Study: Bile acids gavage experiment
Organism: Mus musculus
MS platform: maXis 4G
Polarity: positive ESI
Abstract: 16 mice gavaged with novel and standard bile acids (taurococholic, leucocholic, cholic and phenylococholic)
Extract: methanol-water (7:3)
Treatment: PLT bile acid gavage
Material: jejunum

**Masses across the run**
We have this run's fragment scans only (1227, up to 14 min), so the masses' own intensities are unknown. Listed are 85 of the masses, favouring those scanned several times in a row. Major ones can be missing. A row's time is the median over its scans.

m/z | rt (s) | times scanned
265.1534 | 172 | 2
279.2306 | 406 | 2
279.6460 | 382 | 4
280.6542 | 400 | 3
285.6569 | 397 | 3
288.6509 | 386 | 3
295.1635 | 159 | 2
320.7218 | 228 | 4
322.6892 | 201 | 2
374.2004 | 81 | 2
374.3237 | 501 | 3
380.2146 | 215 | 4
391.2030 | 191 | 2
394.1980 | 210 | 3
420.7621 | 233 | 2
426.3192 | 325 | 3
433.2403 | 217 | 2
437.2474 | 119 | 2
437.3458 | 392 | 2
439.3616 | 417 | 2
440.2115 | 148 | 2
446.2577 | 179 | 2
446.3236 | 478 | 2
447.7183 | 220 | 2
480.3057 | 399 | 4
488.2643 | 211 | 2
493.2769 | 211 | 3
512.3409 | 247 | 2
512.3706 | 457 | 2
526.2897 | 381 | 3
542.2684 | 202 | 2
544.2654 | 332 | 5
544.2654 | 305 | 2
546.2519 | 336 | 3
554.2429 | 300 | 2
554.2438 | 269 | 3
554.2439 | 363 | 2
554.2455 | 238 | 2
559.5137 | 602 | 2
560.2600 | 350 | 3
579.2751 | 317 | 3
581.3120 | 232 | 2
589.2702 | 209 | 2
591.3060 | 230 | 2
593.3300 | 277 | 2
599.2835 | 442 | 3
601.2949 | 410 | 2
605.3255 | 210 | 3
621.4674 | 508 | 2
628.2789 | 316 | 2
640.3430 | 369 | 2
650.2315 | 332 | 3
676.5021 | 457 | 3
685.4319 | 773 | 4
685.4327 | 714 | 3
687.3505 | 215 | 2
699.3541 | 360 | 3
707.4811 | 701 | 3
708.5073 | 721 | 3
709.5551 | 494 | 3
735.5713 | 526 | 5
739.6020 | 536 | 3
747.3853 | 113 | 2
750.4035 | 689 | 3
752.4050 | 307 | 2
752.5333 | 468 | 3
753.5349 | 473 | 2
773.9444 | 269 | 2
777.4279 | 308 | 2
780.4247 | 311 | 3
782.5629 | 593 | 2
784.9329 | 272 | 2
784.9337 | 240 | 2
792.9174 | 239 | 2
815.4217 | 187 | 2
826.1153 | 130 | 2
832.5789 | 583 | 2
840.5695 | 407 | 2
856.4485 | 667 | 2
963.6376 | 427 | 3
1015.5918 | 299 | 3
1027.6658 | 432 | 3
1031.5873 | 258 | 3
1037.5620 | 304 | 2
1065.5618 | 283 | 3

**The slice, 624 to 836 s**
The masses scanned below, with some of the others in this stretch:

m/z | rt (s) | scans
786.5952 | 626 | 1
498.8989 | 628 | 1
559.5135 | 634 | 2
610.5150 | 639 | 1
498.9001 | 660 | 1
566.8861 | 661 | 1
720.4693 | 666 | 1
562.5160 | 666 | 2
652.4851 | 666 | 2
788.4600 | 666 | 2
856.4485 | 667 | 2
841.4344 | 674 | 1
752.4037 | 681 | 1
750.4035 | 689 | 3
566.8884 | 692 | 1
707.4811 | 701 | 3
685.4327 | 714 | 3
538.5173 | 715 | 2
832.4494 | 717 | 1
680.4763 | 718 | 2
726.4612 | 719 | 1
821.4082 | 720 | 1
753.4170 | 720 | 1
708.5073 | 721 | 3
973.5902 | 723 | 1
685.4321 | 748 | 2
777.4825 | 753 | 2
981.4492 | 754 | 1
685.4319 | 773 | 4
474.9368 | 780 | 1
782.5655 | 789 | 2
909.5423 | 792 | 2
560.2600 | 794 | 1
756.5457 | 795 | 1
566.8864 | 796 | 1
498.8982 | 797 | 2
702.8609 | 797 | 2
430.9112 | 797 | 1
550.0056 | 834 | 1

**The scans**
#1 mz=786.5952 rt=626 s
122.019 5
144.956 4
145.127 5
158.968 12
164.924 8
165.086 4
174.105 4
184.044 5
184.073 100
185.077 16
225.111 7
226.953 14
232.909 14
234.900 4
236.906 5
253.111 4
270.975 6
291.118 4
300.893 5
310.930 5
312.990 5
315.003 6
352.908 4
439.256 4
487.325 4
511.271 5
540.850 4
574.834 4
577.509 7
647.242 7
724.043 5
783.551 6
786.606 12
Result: PC 36:2, C44H84NO8P, [M+H]+; phosphatidylcholine by its class-specific fragments.
Annotated peaks:
  184.073 C5H15NO4P+
  786.606 C44H85NO8P+ (precursor)

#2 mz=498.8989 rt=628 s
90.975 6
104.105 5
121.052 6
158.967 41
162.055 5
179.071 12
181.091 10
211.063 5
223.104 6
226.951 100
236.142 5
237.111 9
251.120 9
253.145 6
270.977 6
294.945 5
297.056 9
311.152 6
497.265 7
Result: Reads as salt cluster ion.

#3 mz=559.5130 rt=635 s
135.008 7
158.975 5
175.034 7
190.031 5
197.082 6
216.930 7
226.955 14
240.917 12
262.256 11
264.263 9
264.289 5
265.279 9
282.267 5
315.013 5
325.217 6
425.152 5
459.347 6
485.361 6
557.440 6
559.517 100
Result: Best ion formula, uncertain: C34H68N2NaO2+. Another ion of the same compound would help confirm this.

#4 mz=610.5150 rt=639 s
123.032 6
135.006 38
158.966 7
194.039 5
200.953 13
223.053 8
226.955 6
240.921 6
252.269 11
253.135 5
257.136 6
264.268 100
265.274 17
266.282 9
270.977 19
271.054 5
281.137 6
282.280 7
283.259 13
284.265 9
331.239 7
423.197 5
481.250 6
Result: Likely formula C40H67NO3 ([M+H]+, ion C40H68NO3+).
Annotated peaks:
  252.269 C17H34N+
  264.268 C18H34N+
  282.280 C18H36NO+

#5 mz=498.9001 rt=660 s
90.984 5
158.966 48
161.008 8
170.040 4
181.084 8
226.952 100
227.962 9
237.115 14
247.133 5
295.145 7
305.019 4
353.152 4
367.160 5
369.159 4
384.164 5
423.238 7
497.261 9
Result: Reads as salt cluster ion. A better scan would help confirm this.

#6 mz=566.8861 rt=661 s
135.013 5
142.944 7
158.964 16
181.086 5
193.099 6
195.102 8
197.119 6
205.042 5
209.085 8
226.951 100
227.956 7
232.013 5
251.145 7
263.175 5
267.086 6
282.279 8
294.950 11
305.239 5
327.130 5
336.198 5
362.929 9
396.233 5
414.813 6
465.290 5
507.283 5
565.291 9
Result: Reads as salt cluster ion. A better scan would help confirm this.

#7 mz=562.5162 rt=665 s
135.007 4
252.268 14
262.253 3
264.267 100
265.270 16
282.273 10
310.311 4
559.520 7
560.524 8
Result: The ion is C36H68NO3+. A better scan would help confirm this.

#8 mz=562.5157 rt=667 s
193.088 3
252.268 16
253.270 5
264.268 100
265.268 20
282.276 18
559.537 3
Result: Probably Cer 36:3;O2, C36H67NO3, as [M+H]+. A better scan would help confirm this.
Annotated peaks:
  252.268 C17H34N+
  264.268 C18H34N+

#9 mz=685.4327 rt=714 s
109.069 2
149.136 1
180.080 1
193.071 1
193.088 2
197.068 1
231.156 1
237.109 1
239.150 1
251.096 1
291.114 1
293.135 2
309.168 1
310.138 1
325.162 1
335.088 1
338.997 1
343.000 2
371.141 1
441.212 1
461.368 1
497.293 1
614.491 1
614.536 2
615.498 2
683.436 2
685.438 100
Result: Best ion formula, uncertain: C42H63NaO4P+. Another ion of the same compound would help confirm this.

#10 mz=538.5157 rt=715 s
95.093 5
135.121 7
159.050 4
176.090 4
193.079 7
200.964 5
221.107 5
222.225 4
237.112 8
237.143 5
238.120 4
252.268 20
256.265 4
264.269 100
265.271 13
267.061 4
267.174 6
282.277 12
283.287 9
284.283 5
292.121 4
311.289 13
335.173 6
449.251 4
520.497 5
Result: Tentatively the lipid Cer 34:1;O2 (C34H67NO3, [M+H]+). A better scan would help confirm this.
Annotated peaks:
  252.268 C17H34N+
  256.265 C16H34NO+
  264.269 C18H34N+

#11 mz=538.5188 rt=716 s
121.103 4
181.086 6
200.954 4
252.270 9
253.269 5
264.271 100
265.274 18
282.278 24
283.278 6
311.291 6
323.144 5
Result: The fragments point to ceramide: Cer 18:1;O2/16:0, C34H67NO3, [M+H]+. Double-bond positions are not determined.
Annotated peaks:
  252.270 C17H34N+

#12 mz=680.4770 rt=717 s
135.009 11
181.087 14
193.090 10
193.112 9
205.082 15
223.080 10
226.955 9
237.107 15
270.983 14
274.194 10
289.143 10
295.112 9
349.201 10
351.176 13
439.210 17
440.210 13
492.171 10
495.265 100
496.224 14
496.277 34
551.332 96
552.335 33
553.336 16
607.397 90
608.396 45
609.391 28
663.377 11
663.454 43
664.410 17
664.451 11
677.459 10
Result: [M+NH4]+ of C42H63O4P, probably Tris(2,4-di-tert-butylphenyl)phosphate, CC(C)(C)c1ccc(OP(=O)(Oc2ccc(C(C)(C)C)cc2C(C)(C)C)Oc2ccc(C(C)(C)C)cc2C(C)(C)C)c(C(C)(C)C)c1.
Candidates for C42H63O4P [M+NH4]+, with the chance of each:
  Tris(2,4-di-tert-butylphenyl)phosphate, CC(C)(C)c1ccc(OP(=O)(Oc2ccc(C(C)(C)C)cc2C(C)(C)C)Oc2ccc(C(C)(C)C)cc2C(C)(C)C)c(C(C)(C)C)c1: 0.77
  none of these: 0.23
Annotated peaks:
  295.112 C22H15O+
  351.176 C26H23O+
  440.210 C26H33O4P+•
  495.265 C30H40O4P+
  496.277 C30H41O4P+•
  551.332 C34H48O4P+
  663.454 C42H64O4P+ (NH3 lost)
  664.451 C41H63NO4P+ (CH4 lost)

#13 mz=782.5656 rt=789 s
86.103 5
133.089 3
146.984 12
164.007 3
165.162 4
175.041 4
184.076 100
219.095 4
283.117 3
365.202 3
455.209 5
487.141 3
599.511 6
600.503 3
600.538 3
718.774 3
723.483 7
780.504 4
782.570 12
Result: Probably PC 36:4, C44H80NO8P, as [M+H]+.
Annotated peaks:
  146.984 C4H4O4P+
  184.076 C12H10NO+
  782.570 C44H81NO8P+ (precursor)

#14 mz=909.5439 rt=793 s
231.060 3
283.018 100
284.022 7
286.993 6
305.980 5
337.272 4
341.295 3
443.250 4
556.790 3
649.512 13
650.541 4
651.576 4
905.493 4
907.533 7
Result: Probably PI 38:4, C47H83O13P, as [M+Na]+.
Annotated peaks:
  283.018 C6H13NaO9P+
  286.993 C8H9NaO8P+

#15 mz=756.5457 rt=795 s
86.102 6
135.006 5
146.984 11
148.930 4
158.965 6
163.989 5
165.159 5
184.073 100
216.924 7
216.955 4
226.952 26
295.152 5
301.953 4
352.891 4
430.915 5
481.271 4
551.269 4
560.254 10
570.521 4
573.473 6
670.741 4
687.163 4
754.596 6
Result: Probably PC 34:3, C42H78NO8P, as [M+H]+.
Annotated peaks:
  146.984 C4H4O4P+
  184.073 C5H15NO4P+

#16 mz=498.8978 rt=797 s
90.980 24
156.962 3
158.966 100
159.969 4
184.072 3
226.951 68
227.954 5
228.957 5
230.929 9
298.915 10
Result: Reads as salt cluster ion.

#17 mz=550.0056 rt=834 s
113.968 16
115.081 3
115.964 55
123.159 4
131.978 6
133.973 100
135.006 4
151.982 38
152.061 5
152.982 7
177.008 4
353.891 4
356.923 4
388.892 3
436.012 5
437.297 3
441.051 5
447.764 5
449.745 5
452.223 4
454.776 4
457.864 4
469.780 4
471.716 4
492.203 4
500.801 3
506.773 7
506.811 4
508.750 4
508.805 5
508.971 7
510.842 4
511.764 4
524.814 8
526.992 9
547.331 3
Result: Reads as inorganic or metal-containing ion.

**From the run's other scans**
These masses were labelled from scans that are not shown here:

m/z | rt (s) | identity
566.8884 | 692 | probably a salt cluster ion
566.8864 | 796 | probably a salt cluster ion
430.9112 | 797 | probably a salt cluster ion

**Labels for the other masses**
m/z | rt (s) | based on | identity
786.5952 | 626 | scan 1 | PC 36:2, C44H84NO8P [M+H]+
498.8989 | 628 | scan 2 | probably a salt cluster ion
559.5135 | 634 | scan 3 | tentatively C34H68N2NaO2+
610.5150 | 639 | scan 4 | probably C40H67NO3 [M+H]+
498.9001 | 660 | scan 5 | probably a salt cluster ion
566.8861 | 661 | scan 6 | probably a salt cluster ion
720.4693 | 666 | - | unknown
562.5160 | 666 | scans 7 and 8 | likely Cer 36:3;O2, C36H67NO3 [M+H]+
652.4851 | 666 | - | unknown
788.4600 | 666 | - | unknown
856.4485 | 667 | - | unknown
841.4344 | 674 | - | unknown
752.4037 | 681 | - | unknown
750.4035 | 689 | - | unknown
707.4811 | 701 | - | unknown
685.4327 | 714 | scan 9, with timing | probably [M+Na]+ of the molecule that gives 680.4763 (likely Tris(2,4-di-tert-butylphenyl)phosphate), usually a lab contaminant
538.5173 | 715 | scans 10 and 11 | Cer 18:1;O2/16:0, C34H67NO3 [M+H]+
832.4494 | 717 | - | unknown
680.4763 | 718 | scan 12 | likely Tris(2,4-di-tert-butylphenyl)phosphate, C42H63O4P [M+NH4]+, usually a lab contaminant
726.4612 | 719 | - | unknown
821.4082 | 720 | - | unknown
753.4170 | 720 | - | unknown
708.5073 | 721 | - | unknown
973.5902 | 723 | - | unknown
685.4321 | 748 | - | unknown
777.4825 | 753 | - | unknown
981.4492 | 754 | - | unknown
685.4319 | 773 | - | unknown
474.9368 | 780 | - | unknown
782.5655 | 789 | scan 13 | likely PC 36:4, C44H80NO8P [M+H]+
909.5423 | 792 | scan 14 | likely PI 38:4, C47H83O13P [M+Na]+
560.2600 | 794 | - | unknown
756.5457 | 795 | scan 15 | likely PC 34:3, C42H78NO8P [M+H]+
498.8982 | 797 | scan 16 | probably a salt cluster ion
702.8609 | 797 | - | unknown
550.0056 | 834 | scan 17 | probably an inorganic or metal-containing ion

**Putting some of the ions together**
- At 718 s, 2 masses probably come from one molecule, likely Tris(2,4-di-tert-butylphenyl)phosphate (C42H63O4P), usually a lab contaminant: 680.4763 [M+NH4]+ and 685.4327 [M+Na]+.